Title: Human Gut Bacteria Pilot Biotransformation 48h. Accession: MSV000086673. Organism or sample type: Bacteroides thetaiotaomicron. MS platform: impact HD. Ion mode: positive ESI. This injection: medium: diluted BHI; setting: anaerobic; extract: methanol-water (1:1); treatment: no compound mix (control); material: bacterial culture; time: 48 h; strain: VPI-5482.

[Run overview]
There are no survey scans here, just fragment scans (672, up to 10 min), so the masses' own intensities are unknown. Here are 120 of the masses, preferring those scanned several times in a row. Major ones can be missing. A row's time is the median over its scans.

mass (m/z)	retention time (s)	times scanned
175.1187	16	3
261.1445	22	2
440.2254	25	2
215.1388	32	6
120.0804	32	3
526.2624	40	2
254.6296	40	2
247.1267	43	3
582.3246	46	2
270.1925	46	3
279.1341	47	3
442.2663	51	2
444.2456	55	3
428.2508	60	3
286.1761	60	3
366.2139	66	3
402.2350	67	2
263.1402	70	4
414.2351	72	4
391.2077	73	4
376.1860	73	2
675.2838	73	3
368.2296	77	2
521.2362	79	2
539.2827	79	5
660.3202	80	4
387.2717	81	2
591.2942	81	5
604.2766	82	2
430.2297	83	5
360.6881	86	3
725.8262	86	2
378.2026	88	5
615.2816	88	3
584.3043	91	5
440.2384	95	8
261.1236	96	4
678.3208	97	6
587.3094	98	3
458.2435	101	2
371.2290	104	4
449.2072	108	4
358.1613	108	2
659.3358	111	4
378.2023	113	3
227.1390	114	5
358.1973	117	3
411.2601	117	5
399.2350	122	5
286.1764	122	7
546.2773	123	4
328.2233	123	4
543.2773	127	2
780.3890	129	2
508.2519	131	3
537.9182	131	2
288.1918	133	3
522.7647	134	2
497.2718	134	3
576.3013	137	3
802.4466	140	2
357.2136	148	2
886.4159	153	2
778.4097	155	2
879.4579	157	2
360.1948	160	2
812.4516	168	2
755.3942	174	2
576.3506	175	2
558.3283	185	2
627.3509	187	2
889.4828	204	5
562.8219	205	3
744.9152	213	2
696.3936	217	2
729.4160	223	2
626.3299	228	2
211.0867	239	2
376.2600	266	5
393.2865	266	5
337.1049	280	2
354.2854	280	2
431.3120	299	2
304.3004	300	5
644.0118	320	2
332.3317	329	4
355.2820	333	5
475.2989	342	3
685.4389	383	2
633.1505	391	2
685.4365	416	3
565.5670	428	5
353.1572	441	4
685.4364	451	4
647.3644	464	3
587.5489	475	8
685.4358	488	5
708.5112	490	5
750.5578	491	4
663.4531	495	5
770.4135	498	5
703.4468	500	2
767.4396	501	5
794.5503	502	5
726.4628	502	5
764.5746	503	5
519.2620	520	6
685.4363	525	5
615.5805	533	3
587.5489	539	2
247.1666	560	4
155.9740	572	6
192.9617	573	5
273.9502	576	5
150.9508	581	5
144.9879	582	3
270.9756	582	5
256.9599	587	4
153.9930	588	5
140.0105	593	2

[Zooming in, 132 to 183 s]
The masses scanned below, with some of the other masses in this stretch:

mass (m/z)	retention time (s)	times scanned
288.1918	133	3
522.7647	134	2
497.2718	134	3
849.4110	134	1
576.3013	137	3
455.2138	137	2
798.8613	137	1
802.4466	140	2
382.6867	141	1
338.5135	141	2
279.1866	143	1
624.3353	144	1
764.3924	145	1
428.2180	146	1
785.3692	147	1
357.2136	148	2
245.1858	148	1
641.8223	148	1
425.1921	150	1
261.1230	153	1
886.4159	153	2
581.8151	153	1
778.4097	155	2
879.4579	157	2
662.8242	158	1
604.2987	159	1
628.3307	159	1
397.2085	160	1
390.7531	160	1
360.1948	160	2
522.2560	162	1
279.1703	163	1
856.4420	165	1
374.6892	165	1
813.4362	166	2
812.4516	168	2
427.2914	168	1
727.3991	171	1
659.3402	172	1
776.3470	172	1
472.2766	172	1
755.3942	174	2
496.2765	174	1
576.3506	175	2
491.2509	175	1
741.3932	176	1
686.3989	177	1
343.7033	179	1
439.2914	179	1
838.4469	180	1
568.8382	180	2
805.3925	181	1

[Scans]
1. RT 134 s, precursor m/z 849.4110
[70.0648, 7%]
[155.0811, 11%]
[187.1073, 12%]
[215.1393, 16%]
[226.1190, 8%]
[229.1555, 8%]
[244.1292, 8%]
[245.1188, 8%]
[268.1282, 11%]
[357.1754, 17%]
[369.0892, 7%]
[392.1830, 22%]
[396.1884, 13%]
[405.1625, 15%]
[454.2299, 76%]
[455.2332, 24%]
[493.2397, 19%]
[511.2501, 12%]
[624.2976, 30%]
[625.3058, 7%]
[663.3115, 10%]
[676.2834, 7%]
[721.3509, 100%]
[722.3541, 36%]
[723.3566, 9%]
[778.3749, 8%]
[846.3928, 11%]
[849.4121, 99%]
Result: Low-mass fragments fit 70.0648 C4H8N+.

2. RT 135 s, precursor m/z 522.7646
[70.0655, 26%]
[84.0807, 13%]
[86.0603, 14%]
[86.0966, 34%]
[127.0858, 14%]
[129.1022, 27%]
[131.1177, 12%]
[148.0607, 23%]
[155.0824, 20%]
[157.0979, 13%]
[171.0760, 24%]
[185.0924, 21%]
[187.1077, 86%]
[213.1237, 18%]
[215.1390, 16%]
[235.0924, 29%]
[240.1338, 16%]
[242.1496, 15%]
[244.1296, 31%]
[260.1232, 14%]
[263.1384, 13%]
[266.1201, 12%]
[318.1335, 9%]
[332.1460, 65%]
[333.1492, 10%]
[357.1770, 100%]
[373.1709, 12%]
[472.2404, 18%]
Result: Low-mass fragments fit 171.0760 C7H11N2O3+, 131.1177 C6H15N2O+, 129.1022 C6H13N2O+, 86.0966 C5H12N+, 86.0603 C4H8NO+, 84.0807 C5H10N+, 70.0655 C4H8N+.

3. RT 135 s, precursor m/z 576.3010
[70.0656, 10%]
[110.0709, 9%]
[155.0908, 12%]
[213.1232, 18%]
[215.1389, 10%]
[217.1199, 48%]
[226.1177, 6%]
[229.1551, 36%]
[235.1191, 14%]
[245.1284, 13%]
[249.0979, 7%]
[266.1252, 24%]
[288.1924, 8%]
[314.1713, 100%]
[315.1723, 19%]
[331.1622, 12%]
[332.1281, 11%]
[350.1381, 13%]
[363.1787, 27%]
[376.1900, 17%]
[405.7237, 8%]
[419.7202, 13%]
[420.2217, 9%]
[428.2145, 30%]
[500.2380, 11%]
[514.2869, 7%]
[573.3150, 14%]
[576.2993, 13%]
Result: Low-mass fragments fit 110.0709 C5H8N3+, 70.0656 C4H8N+.

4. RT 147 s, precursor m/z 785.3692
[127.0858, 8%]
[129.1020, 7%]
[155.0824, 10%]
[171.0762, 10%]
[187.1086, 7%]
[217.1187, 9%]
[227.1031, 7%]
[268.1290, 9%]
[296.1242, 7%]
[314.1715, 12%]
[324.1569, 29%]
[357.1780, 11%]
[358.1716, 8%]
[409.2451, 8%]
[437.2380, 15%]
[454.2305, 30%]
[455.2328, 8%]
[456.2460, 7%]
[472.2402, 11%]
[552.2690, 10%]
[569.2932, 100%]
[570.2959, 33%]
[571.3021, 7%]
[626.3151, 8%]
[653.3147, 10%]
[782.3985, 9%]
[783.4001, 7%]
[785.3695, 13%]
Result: Low-mass fragments fit 171.0762 C7H11N2O3+.

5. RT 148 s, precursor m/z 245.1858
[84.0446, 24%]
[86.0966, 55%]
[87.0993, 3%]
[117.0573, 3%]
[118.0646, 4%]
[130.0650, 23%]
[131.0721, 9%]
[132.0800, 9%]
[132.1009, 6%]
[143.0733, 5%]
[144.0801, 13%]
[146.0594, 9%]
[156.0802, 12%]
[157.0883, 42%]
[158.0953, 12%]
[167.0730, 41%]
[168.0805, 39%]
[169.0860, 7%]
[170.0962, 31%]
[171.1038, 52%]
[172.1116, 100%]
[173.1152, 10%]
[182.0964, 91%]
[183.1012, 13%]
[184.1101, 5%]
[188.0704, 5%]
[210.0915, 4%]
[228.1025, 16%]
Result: Ion C12H25N2O3+, likely [M+H]+ of C12H24N2O3; structure open. Some main peaks are unassigned, so the spectrum may be mixed.

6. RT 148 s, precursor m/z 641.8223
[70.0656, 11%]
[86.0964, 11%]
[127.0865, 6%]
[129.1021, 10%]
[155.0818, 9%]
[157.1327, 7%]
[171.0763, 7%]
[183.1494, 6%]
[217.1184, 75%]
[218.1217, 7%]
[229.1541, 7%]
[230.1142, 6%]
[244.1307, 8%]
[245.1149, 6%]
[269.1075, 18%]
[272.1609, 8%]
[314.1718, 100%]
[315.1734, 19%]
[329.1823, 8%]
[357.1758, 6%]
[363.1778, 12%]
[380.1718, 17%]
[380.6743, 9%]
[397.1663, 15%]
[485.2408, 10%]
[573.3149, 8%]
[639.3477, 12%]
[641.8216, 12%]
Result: Low-mass fragments fit 129.1021 C6H13N2O+, 127.0865 C6H11N2O+, 86.0964 C5H12N+, 70.0656 C4H8N+.

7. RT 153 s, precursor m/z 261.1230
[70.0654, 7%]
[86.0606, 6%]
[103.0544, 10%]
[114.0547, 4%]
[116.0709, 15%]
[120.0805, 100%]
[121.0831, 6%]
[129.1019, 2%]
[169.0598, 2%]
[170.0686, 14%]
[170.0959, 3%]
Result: [M+H]+ of C14H16N2O3; best candidate, uncertain: cyclo(Phe-4-Hyp), O=C1C(Cc2ccccc2)N=C(O)C2CC(O)CN12. (p = 0.69). Class: Carboxylic acids and derivatives.
Assigned peaks:
70.0654: C4H8N+
86.0606: C4H8NO+
103.0544: C8H7+
114.0547: C5H8NO2+
116.0709: C5H10NO2+
120.0805: C8H10N+
170.0686: C7H10N2O3+•
Ranked candidates for C14H16N2O3 [M+H]+:
0.69 cyclo(Phe-4-Hyp), O=C1C(Cc2ccccc2)N=C(O)C2CC(O)CN12
0.10 cyclo(-L-Phe-D-6-Hyp), O=C1C(Cc2ccccc2)N=C(O)C2(O)CCCN12
0.21 not listed

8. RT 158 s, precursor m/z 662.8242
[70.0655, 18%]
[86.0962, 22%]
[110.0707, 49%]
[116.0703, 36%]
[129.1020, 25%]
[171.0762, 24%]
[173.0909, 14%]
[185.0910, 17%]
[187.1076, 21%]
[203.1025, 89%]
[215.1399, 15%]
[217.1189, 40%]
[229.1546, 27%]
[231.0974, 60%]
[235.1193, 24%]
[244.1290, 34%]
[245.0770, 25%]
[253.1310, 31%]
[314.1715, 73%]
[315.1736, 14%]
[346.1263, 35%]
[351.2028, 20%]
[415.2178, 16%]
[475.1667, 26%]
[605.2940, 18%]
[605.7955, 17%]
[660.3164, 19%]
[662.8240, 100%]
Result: Low-mass fragments fit 173.0909 C7H13N2O3+, 171.0762 C7H11N2O3+, 116.0703 C5H10NO2+, 110.0707 C5H8N3+, 86.0962 C5H12N+, 70.0655 C4H8N+.

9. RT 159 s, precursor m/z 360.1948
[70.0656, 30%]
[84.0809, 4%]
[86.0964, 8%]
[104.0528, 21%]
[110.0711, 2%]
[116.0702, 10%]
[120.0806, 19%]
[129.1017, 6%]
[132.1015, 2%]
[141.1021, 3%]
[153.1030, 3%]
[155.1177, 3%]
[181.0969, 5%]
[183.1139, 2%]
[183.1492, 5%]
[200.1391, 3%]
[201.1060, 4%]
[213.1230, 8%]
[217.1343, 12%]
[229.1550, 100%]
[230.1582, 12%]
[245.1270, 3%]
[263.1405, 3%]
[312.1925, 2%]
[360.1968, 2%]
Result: [M+H]+ of C16H29N3O4S; a weak lead is Met-Pro-Ile, CCC(C)C(NC(=O)C1CCCN1C(=O)C(N)CCSC)C(=O)O or something close to it. (p = 0.51).
Assigned peaks:
70.0656: C4H8N+
86.0964: C5H12N+
104.0528: C4H10NS+
116.0702: C5H10NO2+
120.0806: C8H10N+
129.1017: C6H13N2O+
181.0969: C9H13N2O2+
183.1492: C10H19N2O+
201.1060: C9H17N2OS+
213.1230: C10H17N2O3+
217.1343: C13H17N2O+
229.1550: C11H21N2O3+
360.1968: precursor
Ranked candidates for C16H29N3O4S [M+H]+:
0.11 Met-Pro-Ile, CCC(C)C(NC(=O)C1CCCN1C(=O)C(N)CCSC)C(=O)O
0.05 Met-Pro-Leu, CSCCC(N)C(=O)N1CCCC1C(=O)NC(CC(C)C)C(=O)O
0.84 not listed

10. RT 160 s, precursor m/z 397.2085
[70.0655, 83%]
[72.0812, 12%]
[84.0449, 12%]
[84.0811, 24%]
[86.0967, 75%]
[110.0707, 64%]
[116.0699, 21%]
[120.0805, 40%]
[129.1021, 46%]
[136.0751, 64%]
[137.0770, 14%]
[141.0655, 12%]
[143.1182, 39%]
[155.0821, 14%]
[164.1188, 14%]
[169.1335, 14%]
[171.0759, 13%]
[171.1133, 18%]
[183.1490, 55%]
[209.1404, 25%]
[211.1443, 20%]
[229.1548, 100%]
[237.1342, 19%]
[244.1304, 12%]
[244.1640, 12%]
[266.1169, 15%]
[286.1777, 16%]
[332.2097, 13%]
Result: Ion C18H29N4O6+, likely [M+H]+ of C18H28N4O6; structure open. (p = 0.89). Class: Polypeptides.
Assigned peaks:
70.0655: C4H8N+
72.0812: C4H10N+
84.0449: C4H6NO+
84.0811: C5H10N+
86.0967: C5H12N+
110.0707: C5H8N3+
116.0699: C5H10NO2+
120.0805: C8H10N+
129.1021: C6H13N2O+
136.0751: C8H10NO+
141.0655: C6H9N2O2+
143.1182: C7H15N2O+
155.0821: C7H11N2O2+
164.1188: C9H14N3+
169.1335: C9H17N2O+
171.0759: C7H11N2O3+
171.1133: C8H15N2O2+
183.1490: C10H19N2O+
211.1443: C11H19N2O2+
229.1548: C11H21N2O3+
237.1342: C11H17N4O2+
244.1640: C11H22N3O3+
266.1169: C17H16NO2+
Ranked candidates for C18H28N4O6 [M+H]+:
0.11 CCC(C)C(NC(=O)C1CCCN1C(=O)CNC(=O)C1CCC(=O)N1)C(=O)O (in silico)
0.04 CC(C)CC(NC(=O)C1CCCN1C(=O)CNC(=O)C1CCC(=O)N1)C(=O)O (in silico)
0.85 not listed

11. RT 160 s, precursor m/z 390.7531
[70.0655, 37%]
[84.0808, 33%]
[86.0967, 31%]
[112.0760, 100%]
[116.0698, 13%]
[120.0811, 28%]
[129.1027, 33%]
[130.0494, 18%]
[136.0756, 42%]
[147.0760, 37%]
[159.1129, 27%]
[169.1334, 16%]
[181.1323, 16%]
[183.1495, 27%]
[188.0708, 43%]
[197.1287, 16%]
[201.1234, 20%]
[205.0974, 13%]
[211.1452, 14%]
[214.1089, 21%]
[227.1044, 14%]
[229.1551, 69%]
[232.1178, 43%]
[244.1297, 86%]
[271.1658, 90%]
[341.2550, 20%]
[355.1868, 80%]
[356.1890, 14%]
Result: Low-mass fragments fit 169.1334 C9H17N2O+, 147.0760 C5H11N2O3+, 136.0756 C8H10NO+, 130.0494 C5H8NO3+, 129.1027 C6H13N2O+, 120.0811 C8H10N+, 116.0698 C5H10NO2+, 112.0760 C6H10NO+, 86.0967 C5H12N+, 84.0808 C5H10N+, 70.0655 C4H8N+.

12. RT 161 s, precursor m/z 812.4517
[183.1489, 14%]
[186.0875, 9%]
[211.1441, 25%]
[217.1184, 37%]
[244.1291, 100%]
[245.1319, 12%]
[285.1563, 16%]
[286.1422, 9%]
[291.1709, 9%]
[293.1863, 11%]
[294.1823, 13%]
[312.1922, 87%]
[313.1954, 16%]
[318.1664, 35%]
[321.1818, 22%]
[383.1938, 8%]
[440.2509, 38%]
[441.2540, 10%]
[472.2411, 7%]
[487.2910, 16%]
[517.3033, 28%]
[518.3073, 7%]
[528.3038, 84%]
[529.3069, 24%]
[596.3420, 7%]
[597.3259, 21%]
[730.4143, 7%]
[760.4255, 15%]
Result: Ion C36H62N9O12+, likely [M+H]+ of C36H61N9O12; structure open. A better scan would help confirm this. (p = 0.74).
Assigned peaks:
183.1489: C10H19N2O+
186.0875: C7H12N3O3+
211.1441: C11H19N2O2+
291.1709: C16H23N2O3+
293.1863: C16H25N2O3+
517.3033: C27H41N4O6+

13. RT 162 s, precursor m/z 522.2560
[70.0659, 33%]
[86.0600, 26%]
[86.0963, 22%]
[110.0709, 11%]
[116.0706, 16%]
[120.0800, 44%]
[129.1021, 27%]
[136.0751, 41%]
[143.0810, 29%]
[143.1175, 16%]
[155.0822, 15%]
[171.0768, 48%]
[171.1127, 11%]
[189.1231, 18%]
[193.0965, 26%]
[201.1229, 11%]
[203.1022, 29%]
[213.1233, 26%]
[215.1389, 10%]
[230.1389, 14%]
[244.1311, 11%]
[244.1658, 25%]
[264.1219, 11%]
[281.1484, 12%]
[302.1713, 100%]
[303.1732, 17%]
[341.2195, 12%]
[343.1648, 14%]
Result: Ion C24H36N5O8+, likely [M+H]+ of C24H35N5O8; structure open. A better scan would help confirm this. (p = 0.89).
Assigned peaks:
70.0659: C4H8N+
86.0600: C4H8NO+
86.0963: C5H12N+
110.0709: C5H8N3+
116.0706: C5H10NO2+
120.0800: C8H10N+
129.1021: C6H13N2O+
136.0751: C8H10NO+
143.0810: C6H11N2O2+
143.1175: C7H15N2O+
155.0822: C7H11N2O2+
171.0768: C7H11N2O3+
171.1127: C8H15N2O2+
189.1231: C8H17N2O3+
193.0965: C10H13N2O2+
201.1229: C9H17N2O3+
203.1022: C8H15N2O4+
213.1233: C10H17N2O3+
215.1389: C10H19N2O3+
244.1658: C11H22N3O3+
264.1219: C14H18NO4+
281.1484: C14H21N2O4+
302.1713: C13H24N3O5+
343.1648: C19H23N2O4+

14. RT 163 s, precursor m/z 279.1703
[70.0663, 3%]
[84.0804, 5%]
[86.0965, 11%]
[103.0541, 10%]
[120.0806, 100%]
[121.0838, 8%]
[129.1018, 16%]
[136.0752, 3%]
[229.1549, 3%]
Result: [M+H]+ of C15H22N2O3; a weak lead is 2-[[(2S)-2-amino-3-phenylpropanoyl]amino]hexanoic acid, CCCCC(NC(=O)C(N)Cc1ccccc1)C(=O)O or something close to it. (p = 0.52). Class: Carboxylic acids and derivatives.
Assigned peaks:
84.0804: C5H10N+
86.0965: C5H12N+
103.0541: C8H7+
120.0806: C8H10N+
129.1018: C6H13N2O+

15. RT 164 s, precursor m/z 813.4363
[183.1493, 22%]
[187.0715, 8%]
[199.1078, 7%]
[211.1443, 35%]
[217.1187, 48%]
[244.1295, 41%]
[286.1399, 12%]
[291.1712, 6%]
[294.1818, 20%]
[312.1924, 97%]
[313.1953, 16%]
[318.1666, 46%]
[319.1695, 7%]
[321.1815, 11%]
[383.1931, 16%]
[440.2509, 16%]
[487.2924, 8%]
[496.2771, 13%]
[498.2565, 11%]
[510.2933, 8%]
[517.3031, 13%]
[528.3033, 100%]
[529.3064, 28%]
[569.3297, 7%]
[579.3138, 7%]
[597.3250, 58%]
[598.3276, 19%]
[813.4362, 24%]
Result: Ion C36H61N8O13+, likely [M+H]+ of C36H60N8O13; structure open. (p = 0.81).
Assigned peaks:
183.1493: C10H19N2O+
199.1078: C9H15N2O3+
211.1443: C11H19N2O2+
291.1712: C16H23N2O3+
487.2924: C26H39N4O5+
517.3031: C27H41N4O6+
813.4362: precursor

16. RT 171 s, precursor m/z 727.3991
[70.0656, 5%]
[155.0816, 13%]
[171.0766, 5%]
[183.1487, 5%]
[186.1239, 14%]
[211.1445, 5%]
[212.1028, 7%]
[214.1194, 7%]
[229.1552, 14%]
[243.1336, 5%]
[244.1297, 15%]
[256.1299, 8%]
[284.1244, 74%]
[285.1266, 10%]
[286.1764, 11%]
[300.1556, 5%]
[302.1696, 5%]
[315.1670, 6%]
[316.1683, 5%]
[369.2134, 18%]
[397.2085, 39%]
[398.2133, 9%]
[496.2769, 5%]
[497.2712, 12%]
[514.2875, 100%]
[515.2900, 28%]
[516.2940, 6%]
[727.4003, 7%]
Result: Tentative composition C32H55N8O11+. (p = 0.88).
Assigned peaks:
70.0656: C4H8N+
155.0816: C7H11N2O2+
171.0766: C7H11N2O3+
183.1487: C10H19N2O+
186.1239: C8H16N3O2+
211.1445: C11H19N2O2+
212.1028: C9H14N3O3+
229.1552: C11H21N2O3+
302.1696: C13H24N3O5+
316.1683: C22H22NO+
727.4003: precursor

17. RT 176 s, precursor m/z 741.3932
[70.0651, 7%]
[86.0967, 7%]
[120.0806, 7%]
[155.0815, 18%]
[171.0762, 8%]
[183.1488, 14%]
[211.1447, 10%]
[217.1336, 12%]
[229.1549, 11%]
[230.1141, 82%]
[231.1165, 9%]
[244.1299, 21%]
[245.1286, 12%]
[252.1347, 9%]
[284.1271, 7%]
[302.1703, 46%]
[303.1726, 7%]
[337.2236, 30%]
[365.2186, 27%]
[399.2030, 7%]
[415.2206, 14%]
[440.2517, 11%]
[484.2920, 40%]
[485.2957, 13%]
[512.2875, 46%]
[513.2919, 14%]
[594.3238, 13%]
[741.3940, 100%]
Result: [M+H]+ of C36H52N8O9; a weak lead is CCC(C)C(NC(=O)C1CCCN1C(=O)CNC(=O)C1CCCN1C(=O)C(N)Cc1ccccc1)C(=O)N1CCCC1C(=O)NC(CC(N)=O)C(=O)O or something close to it. (p = 0.52).
Assigned peaks:
70.0651: C4H8N+
86.0967: C5H12N+
120.0806: C8H10N+
155.0815: C7H11N2O2+
171.0762: C7H11N2O3+
183.1488: C10H19N2O+
211.1447: C11H19N2O2+
217.1336: C13H17N2O+
229.1549: C11H21N2O3+
245.1286: C14H17N2O2+
252.1347: C12H18N3O3+
284.1271: C17H18NO3+
337.2236: C17H29N4O3+
594.3238: C27H44N7O8+
741.3940: precursor

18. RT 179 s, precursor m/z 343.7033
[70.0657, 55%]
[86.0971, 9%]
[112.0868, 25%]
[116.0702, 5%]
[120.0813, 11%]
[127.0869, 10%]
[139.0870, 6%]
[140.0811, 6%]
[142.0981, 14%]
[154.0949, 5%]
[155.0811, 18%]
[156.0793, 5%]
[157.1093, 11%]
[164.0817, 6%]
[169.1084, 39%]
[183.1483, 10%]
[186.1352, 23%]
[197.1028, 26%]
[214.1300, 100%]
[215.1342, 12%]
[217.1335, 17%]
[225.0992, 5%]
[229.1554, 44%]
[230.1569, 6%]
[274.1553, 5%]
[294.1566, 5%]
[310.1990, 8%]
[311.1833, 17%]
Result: Low-mass fragments fit 140.0811 C6H10N3O+, 139.0870 C7H11N2O+, 127.0869 C6H11N2O+, 120.0813 C8H10N+, 116.0702 C5H10NO2+, 86.0971 C5H12N+, 70.0657 C4H8N+.

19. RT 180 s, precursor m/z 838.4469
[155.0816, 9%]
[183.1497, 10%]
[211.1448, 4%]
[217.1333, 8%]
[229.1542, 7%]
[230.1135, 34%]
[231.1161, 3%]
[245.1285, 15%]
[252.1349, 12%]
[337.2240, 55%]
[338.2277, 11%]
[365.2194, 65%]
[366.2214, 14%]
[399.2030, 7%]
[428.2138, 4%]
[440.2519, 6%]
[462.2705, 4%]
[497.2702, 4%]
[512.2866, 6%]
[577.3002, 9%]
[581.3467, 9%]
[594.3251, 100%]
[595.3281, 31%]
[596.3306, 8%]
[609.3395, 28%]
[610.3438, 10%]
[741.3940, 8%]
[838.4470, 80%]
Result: [M+H]+ of C41H59N9O10; a weak lead is CCC(C)C(NC(=O)C1CCCN1C(=O)CNC(=O)C1CCCN1C(=O)C(Cc1ccccc1)NC(=O)C1CCCN1)C(=O)N1CCCC1C(=O)NC(CC(N)=O)C(=O)O or something close to it. (p = 0.52). Class: Peptidomimetics.
Assigned peaks:
155.0816: C7H11N2O2+
183.1497: C10H19N2O+
217.1333: C13H17N2O+
229.1542: C11H21N2O3+
245.1285: C14H17N2O2+
741.3940: C36H53N8O9+
838.4470: precursor

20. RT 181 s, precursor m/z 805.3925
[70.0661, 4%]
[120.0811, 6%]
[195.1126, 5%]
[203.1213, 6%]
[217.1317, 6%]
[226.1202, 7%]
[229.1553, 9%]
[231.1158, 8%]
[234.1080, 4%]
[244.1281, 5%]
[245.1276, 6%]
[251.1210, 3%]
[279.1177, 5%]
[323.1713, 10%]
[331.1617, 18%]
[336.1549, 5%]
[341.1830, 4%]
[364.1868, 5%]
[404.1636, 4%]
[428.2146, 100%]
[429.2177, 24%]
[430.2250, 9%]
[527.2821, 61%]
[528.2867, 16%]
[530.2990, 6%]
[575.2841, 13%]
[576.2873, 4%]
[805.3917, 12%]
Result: Tentative composition C37H57N8O10S+. (p = 0.56).
Assigned peaks:
120.0811: C8H10N+
203.1213: C9H19N2OS+
229.1553: C11H21N2O3+
244.1281: C10H18N3O4+
805.3917: precursor

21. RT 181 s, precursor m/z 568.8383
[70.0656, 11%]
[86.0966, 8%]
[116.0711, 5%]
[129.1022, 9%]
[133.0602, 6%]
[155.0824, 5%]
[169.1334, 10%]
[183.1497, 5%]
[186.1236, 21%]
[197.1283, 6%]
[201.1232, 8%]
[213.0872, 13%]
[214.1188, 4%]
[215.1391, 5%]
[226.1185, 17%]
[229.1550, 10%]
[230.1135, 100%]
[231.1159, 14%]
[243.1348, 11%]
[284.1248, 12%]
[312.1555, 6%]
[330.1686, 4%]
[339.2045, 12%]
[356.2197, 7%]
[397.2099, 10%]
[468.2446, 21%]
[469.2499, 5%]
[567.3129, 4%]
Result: Low-mass fragments fit 169.1334 C9H17N2O+, 129.1022 C6H13N2O+, 116.0711 C5H10NO2+, 86.0966 C5H12N+, 70.0656 C4H8N+.

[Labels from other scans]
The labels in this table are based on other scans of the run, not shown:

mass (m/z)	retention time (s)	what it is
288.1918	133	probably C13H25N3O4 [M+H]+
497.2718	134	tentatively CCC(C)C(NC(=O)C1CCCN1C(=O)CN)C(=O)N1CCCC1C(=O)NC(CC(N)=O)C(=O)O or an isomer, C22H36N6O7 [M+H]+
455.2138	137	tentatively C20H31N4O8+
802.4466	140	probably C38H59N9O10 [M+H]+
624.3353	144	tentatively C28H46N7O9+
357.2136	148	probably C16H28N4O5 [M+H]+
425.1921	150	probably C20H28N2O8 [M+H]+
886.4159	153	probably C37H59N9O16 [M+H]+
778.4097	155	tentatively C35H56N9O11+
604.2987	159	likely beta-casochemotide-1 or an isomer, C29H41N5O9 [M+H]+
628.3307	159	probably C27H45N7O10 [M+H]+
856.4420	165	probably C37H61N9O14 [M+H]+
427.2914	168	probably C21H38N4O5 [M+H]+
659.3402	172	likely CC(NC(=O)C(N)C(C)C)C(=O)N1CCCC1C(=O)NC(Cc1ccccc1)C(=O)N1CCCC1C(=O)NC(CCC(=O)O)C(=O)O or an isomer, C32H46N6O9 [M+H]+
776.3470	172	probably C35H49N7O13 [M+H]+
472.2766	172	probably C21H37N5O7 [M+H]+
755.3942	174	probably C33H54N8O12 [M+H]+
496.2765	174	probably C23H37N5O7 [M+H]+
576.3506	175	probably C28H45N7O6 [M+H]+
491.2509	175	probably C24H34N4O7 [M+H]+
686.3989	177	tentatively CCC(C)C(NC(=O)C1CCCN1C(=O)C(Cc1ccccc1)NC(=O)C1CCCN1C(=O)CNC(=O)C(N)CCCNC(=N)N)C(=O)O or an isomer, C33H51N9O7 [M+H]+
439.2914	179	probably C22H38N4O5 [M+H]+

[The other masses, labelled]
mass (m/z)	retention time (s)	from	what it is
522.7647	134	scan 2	unassigned
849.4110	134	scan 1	unassigned
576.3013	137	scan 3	unassigned
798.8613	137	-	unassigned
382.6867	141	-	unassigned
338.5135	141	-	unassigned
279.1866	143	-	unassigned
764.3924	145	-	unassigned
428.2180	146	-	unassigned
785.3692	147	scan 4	unassigned
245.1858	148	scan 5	probably C12H24N2O3 [M+H]+ (the spectrum may be mixed)
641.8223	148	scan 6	unassigned
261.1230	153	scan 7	tentatively cyclo(Phe-4-Hyp), C14H16N2O3 [M+H]+
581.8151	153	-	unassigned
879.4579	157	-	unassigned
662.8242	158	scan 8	unassigned
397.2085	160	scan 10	probably C18H28N4O6 [M+H]+
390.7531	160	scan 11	unassigned
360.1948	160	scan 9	tentatively Met-Pro-Ile or an isomer, C16H29N3O4S [M+H]+
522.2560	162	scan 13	probably C24H35N5O8 [M+H]+
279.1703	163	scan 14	tentatively 2-[[(2S)-2-amino-3-phenylpropanoyl]amino]hexanoic acid or an isomer, C15H22N2O3 [M+H]+
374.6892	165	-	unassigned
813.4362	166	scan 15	probably C36H60N8O13 [M+H]+
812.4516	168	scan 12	probably C36H61N9O12 [M+H]+
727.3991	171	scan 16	tentatively C32H55N8O11+
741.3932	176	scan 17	tentatively CCC(C)C(NC(=O)C1CCCN1C(=O)CNC(=O)C1CCCN1C(=O)C(N)Cc1ccccc1)C(=O)N1CCCC1C(=O)NC(CC(N)=O)C(=O)O or an isomer, C36H52N8O9 [M+H]+
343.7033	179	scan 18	unassigned
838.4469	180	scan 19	tentatively CCC(C)C(NC(=O)C1CCCN1C(=O)CNC(=O)C1CCCN1C(=O)C(Cc1ccccc1)NC(=O)C1CCCN1)C(=O)N1CCCC1C(=O)NC(CC(N)=O)C(=O)O or an isomer, C41H59N9O10 [M+H]+
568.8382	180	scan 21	unassigned
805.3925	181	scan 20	tentatively C37H57N8O10S+